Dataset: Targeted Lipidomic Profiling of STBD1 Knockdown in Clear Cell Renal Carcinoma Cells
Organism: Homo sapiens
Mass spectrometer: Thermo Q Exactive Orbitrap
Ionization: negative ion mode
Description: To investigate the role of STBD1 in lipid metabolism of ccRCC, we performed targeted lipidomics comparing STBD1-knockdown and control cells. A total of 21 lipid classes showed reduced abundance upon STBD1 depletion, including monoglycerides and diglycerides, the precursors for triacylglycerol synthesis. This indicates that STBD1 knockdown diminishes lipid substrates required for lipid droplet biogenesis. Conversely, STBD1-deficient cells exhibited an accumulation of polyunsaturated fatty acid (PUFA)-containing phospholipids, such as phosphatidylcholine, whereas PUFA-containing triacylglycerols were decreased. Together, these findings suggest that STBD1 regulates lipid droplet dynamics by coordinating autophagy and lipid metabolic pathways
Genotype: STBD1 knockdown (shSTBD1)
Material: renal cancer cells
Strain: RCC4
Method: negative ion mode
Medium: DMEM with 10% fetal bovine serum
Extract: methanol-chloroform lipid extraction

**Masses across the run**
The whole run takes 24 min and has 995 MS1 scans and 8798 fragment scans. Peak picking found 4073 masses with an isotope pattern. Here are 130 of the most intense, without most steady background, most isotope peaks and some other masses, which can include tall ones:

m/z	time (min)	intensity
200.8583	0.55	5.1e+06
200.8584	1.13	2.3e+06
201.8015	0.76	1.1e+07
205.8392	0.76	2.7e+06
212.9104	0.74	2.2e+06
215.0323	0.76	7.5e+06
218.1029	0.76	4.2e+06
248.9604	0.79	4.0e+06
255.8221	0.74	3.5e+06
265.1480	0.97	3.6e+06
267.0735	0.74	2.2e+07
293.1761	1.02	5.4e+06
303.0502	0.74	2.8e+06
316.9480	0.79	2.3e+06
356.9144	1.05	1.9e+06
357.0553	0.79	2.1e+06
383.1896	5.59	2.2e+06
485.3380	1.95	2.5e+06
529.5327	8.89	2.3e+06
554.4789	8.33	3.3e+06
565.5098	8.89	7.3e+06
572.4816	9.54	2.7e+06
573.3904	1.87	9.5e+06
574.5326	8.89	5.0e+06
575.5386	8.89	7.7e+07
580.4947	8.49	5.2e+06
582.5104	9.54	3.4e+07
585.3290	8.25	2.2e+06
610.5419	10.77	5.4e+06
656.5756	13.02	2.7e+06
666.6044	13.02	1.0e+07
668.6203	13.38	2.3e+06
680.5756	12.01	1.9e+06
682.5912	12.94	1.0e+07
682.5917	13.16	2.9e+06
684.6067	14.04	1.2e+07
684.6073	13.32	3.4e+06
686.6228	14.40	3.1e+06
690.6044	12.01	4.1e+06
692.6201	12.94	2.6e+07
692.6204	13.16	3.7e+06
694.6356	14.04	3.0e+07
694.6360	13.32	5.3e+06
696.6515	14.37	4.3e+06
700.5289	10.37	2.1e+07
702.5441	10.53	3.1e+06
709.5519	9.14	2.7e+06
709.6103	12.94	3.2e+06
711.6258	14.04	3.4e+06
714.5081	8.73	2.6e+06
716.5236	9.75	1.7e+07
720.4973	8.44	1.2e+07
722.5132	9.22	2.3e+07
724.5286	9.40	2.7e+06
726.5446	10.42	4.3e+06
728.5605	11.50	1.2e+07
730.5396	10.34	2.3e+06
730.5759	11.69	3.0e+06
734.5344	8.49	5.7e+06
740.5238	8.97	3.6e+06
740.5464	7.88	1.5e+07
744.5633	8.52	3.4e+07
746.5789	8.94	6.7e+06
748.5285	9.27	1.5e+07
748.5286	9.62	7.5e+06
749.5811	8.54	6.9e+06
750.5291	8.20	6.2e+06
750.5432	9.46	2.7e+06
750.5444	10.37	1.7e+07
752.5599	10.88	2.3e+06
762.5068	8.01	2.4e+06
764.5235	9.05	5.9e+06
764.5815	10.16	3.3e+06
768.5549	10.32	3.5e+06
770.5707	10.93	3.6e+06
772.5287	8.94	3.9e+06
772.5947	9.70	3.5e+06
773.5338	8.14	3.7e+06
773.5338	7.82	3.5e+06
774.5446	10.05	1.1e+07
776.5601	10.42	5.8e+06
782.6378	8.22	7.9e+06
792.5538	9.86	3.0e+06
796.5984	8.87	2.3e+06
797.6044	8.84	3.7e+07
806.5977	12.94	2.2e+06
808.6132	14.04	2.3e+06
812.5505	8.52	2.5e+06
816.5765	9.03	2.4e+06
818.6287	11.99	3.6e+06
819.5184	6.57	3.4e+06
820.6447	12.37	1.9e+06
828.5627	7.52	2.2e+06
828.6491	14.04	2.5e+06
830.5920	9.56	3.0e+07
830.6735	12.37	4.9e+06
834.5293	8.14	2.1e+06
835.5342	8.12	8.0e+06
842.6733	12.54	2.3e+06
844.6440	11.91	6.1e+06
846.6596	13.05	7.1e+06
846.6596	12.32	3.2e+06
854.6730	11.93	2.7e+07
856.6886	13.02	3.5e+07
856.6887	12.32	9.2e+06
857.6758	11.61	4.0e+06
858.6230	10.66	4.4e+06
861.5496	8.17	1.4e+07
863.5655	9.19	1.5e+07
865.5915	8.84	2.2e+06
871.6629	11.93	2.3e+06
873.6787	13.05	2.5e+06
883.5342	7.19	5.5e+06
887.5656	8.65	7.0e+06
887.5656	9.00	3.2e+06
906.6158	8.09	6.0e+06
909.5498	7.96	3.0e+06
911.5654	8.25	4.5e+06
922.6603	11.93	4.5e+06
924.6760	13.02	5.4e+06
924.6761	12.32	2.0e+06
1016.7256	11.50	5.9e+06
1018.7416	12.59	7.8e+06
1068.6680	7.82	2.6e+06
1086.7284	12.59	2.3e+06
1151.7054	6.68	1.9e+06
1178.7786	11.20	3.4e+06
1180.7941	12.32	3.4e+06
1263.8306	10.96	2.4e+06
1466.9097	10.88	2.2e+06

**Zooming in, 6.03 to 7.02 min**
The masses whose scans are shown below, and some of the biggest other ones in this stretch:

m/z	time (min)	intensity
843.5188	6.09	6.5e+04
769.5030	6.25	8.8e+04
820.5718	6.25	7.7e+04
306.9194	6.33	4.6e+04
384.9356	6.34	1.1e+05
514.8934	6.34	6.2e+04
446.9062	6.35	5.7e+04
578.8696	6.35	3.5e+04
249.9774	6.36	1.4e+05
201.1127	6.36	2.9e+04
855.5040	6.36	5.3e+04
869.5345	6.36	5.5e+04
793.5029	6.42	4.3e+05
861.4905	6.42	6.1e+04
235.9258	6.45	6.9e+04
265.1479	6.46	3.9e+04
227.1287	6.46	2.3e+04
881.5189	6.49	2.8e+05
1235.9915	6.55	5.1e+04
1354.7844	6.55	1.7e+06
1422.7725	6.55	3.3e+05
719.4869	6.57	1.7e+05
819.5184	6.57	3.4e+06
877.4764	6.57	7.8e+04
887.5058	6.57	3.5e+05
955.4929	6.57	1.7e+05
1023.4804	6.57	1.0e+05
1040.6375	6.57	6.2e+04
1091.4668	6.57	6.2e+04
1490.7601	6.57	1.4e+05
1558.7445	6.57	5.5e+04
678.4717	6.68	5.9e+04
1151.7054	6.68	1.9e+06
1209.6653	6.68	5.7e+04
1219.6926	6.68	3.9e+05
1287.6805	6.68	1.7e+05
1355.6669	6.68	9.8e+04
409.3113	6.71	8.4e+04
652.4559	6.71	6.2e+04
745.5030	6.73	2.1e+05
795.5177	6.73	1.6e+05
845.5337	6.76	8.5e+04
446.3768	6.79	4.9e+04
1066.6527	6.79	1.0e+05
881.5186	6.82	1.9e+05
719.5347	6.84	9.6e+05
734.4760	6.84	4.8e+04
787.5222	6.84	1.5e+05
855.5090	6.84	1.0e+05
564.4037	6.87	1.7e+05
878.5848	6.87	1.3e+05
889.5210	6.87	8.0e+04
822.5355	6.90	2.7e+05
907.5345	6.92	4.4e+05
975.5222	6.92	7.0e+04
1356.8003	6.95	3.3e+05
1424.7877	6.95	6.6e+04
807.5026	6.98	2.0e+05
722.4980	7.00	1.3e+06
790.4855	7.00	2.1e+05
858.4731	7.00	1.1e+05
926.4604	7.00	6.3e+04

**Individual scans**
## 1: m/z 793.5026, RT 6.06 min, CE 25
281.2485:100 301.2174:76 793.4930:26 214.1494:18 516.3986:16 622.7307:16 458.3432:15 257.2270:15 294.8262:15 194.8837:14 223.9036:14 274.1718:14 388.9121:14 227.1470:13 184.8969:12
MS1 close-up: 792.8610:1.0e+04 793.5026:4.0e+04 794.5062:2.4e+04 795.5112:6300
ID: Likely formula C44H75O10P ([M-H]-, ion C44H74O10P-). Likely class: Glycerophospholipids.

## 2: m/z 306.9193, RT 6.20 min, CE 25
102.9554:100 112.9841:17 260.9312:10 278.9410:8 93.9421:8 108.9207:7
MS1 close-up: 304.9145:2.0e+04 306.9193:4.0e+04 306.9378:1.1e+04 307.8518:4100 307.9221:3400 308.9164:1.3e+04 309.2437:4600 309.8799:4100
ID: Likely inorganic or metal-containing ion.

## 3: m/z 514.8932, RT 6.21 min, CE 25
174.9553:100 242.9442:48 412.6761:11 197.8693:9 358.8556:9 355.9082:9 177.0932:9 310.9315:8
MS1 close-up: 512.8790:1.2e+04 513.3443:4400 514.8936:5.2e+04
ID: Likely inorganic or metal-containing ion.

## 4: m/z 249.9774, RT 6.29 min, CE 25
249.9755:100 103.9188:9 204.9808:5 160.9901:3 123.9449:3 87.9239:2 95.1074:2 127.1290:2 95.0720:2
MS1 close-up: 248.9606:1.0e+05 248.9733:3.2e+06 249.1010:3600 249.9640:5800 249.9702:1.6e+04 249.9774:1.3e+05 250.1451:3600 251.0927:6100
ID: Likely inorganic or metal-containing ion.

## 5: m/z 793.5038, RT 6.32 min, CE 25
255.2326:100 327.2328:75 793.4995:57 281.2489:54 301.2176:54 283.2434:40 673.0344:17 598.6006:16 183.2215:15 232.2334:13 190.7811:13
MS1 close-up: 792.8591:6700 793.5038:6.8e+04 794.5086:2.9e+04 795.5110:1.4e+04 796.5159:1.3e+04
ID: Likely formula C44H75O10P ([M-H]-, ion C44H74O10P-). Likely class: Glycerophospholipids.

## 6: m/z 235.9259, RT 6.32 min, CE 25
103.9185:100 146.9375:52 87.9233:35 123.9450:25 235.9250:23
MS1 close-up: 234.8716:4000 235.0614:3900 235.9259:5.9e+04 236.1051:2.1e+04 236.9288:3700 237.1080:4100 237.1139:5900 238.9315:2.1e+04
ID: Likely inorganic or metal-containing ion.

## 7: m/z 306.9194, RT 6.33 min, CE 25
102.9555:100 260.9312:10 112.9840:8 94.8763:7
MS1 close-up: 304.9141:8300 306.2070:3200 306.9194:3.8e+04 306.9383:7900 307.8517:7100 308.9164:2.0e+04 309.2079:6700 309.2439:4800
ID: Likely inorganic or metal-containing ion.

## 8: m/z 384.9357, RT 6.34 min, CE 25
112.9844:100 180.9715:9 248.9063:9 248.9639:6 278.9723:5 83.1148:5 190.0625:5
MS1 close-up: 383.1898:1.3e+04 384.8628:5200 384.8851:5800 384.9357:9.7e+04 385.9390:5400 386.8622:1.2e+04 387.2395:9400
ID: Likely salt cluster ion: C6O6F9Na2-.

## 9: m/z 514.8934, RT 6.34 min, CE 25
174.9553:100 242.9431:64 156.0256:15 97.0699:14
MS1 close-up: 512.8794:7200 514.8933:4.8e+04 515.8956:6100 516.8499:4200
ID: Likely inorganic or metal-containing ion.

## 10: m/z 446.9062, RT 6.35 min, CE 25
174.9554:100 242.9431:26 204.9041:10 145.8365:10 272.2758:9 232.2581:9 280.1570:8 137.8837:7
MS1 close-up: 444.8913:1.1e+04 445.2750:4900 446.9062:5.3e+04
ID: Likely inorganic or metal-containing ion.

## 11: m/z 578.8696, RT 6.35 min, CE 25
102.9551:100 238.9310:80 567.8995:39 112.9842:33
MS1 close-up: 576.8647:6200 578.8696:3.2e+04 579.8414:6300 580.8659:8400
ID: Likely inorganic or metal-containing ion.

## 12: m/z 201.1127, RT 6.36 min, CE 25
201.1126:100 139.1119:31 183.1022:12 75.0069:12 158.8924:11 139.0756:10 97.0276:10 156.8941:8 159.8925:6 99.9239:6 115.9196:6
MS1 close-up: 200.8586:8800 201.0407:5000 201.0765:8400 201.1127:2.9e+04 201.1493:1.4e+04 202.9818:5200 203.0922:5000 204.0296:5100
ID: Neutral losses: H2O to 183.1022. Best ion formula, uncertain: C10H17O4-. This scan alone may not settle the call. The spectrum may be mixed.

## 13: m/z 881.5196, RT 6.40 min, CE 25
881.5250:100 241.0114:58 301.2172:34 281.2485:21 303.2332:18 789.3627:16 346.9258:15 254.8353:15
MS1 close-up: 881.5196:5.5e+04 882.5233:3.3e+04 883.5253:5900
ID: Lipid: PI 18:1_20:5 (C47H79O13P, [M-H]-).

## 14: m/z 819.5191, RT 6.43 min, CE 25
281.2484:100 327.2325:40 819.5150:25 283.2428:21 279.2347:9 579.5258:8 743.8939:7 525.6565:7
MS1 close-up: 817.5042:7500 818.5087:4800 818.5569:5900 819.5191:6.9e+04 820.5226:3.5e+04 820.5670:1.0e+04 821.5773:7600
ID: Likely formula C46H77O10P ([M-H]-, ion C46H76O10P-). Likely class: Glycerophospholipids.

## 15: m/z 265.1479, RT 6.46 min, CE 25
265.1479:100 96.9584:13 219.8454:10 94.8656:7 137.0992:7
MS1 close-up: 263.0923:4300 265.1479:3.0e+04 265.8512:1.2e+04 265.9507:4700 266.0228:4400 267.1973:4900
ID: Best ion formula, uncertain: C12H25O4S-.

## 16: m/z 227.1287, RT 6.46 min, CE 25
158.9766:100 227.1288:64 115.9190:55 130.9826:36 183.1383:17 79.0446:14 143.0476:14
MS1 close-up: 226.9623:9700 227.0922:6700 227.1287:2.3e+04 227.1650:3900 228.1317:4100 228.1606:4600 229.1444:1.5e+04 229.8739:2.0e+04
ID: Likely inorganic or metal-containing ion.

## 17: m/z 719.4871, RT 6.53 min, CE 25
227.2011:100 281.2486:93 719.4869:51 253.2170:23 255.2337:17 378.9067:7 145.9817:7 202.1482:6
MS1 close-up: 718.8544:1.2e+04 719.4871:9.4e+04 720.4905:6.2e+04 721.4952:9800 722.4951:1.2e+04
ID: Likely formula C38H73O10P ([M-H]-, ion C38H72O10P-). Likely class: Glycerophospholipids.

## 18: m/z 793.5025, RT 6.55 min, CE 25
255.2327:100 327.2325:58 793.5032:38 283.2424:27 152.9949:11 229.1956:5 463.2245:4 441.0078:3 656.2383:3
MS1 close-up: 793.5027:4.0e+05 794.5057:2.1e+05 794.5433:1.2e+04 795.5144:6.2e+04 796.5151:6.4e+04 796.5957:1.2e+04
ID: [M-H]- of PG 16:0_22:6, C44H75O10P (rule-based lipid annotation).

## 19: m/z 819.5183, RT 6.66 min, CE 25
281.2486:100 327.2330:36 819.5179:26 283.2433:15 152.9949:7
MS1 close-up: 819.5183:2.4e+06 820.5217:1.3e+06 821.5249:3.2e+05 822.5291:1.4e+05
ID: Level 3: PG 18:1_22:6 | C46H77O10P | [M-H]-.

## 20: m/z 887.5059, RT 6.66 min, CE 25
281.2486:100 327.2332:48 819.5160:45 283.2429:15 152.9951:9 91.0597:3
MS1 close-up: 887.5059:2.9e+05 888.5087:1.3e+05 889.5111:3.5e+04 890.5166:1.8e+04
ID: Comes out with scan 19, and the two masses fit one molecule, C46H77O10P, as [M-H]- there and [M-H+HCOONa]- here. So this ion is probably C47H77NaO12P-.

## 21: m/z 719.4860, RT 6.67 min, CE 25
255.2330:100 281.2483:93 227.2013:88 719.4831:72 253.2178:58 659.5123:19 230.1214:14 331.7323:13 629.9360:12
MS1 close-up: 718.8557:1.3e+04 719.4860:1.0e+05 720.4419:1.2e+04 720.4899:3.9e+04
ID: Likely formula C38H73O10P ([M-H]-, ion C38H72O10P-). Likely class: Glycerophospholipids.

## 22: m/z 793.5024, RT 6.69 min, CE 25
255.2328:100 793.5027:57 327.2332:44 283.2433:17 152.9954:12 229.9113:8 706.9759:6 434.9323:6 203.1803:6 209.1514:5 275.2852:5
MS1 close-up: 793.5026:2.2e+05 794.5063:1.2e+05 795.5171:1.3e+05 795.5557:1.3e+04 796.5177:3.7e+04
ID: PG 16:0_22:6, C44H75O10P, [M-H]-; phosphatidylglycerol (or its isomer BMP) by its class-specific fragments.

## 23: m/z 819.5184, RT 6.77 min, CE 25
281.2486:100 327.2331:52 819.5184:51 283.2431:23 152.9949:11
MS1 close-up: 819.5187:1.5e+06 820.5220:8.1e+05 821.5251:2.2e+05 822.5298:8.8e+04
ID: phosphatidylglycerol (or its isomer BMP); PG 18:1_22:6; C46H77O10P; [M-H]-.

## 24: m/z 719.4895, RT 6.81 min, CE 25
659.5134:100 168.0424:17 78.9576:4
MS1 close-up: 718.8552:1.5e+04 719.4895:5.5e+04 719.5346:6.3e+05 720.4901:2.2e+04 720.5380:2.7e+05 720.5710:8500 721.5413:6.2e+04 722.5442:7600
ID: Best ion formula, uncertain: C38H72O10P-. This scan alone may not settle the call. The spectrum may be mixed.

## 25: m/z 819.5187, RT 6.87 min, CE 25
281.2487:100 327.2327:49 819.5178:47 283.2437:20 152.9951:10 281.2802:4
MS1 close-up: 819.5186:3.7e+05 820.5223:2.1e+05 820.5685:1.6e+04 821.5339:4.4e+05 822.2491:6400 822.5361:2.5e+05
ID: The fragments point to phosphatidylglycerol (or its isomer BMP): PG 18:1_22:6, C46H77O10P, [M-H]-.

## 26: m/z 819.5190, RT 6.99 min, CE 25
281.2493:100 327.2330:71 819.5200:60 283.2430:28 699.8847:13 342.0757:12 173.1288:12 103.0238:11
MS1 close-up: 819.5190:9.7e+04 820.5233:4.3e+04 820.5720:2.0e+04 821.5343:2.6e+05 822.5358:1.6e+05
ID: Likely formula C46H77O10P ([M-H]-, ion C46H76O10P-). Likely class: Glycerophospholipids.

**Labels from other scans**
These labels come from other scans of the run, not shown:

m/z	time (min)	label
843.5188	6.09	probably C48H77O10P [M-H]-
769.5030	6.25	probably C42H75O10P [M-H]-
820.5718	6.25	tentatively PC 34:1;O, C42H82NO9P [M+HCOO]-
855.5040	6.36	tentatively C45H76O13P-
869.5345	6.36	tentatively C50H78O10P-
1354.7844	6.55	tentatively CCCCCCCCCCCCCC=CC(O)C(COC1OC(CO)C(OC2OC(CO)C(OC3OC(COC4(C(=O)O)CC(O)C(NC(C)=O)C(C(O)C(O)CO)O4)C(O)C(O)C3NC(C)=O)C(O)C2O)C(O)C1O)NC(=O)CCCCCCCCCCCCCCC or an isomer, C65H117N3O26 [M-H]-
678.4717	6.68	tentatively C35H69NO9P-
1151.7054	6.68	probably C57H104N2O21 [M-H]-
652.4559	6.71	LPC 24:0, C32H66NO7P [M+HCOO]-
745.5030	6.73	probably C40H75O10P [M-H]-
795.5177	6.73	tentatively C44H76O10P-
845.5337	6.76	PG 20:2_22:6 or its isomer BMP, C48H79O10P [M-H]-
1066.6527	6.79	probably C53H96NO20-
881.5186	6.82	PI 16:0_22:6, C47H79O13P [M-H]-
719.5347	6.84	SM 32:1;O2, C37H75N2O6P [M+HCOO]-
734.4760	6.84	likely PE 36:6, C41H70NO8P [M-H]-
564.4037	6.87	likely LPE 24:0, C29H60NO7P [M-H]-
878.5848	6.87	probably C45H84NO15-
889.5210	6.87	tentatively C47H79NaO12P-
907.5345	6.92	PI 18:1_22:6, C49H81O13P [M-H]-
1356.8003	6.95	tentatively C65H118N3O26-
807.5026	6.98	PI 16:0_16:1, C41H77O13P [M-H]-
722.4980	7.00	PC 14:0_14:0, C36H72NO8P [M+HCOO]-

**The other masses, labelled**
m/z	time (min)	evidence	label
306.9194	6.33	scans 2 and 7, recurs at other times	probably an inorganic or metal-containing ion (perhaps background, or a peak's tail)
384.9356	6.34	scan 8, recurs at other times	probably a salt cluster ion (perhaps background, or a peak's tail)
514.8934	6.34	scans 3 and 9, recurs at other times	probably an inorganic or metal-containing ion (perhaps background, or a peak's tail)
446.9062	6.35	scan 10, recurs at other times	probably an inorganic or metal-containing ion (perhaps background, or a peak's tail)
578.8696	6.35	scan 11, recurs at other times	probably an inorganic or metal-containing ion (perhaps background, or a peak's tail)
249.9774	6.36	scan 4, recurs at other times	probably an inorganic or metal-containing ion (perhaps background, or a peak's tail)
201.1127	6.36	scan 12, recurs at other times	tentatively C10H17O4- (the spectrum may be mixed) (perhaps background, or a peak's tail)
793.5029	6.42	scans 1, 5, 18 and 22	PG 16:0_22:6 or its isomer BMP, C44H75O10P [M-H]-
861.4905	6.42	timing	probably [M-H+HCOONa]- of the molecule that gives 793.5029 (PG 16:0_22:6 or its isomer BMP)
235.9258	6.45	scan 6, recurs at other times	probably an inorganic or metal-containing ion (perhaps background, or a peak's tail)
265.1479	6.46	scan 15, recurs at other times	tentatively C12H25O4S- (perhaps background, or a peak's tail)
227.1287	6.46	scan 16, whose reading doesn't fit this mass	not assigned
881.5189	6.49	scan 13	PI 18:1_20:5, C47H79O13P [M-H]-
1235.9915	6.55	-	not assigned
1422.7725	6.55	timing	probably [M-H+HCOONa]- of the molecule that gives 1354.7844 (C65H117N3O26)
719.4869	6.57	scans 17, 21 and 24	probably C38H73O10P [M-H]-
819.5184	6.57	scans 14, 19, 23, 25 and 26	PG 18:1_22:6 or its isomer BMP, C46H77O10P [M-H]-
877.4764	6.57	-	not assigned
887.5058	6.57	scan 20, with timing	probably [M-H+HCOONa]- of the molecule that gives 819.5184 (PG 18:1_22:6 or its isomer BMP)
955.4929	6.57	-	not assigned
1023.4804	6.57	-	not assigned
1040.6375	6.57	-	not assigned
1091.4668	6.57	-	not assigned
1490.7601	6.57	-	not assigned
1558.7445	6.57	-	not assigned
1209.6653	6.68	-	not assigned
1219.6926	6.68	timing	probably [M-H+HCOONa]- of the molecule that gives 1151.7054 (C57H104N2O21)
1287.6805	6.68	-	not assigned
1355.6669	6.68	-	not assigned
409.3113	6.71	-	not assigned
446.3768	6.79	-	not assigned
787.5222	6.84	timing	probably [M+HCOO+HCOONa]- of the molecule that gives 719.5347 (SM 32:1;O2)
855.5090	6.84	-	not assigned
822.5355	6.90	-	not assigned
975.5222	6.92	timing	probably [M-H+HCOONa]- of the molecule that gives 907.5345 (PI 18:1_22:6)
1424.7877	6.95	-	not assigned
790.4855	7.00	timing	probably [M+HCOO+HCOONa]- of the molecule that gives 722.4980 (PC 14:0_14:0)
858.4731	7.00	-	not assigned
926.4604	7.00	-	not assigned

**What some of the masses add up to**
- At 6.42 min, 2 masses probably come from one molecule, PG 16:0_22:6 or its isomer BMP (C44H75O10P): 793.5029 [M-H]- and 861.4905 [M-H+HCOONa]-.
- At 6.55 min, 2 masses probably come from one molecule, tentatively CCCCCCCCCCCCCC=CC(O)C(COC1OC(CO)C(OC2OC(CO)C(OC3OC(COC4(C(=O)O)CC(O)C(NC(C)=O)C(C(O)C(O)CO)O4)C(O)C(O)C3NC(C)=O)C(O)C2O)C(O)C1O)NC(=O)CCCCCCCCCCCCCCC or an isomer (C65H117N3O26): 1354.7844 [M-H]- and 1422.7725 [M-H+HCOONa]-.
- At 6.57 min, 2 masses probably come from one molecule, PG 18:1_22:6 or its isomer BMP (C46H77O10P): 819.5184 [M-H]- and 887.5058 [M-H+HCOONa]-.
- At 6.68 min, 2 masses probably come from one molecule, C57H104N2O21: 1151.7054 [M-H]- and 1219.6926 [M-H+HCOONa]-.
- At 6.84 min, 2 masses probably come from one molecule, SM 32:1;O2 (C37H75N2O6P): 719.5347 [M+HCOO]- and 787.5222 [M+HCOO+HCOONa]-.
- At 6.92 min, 2 masses probably come from one molecule, PI 18:1_22:6 (C49H81O13P): 907.5345 [M-H]- and 975.5222 [M-H+HCOONa]-.
- At 7.00 min, 2 masses probably come from one molecule, PC 14:0_14:0 (C36H72NO8P): 722.4980 [M+HCOO]- and 790.4855 [M+HCOO+HCOONa]-.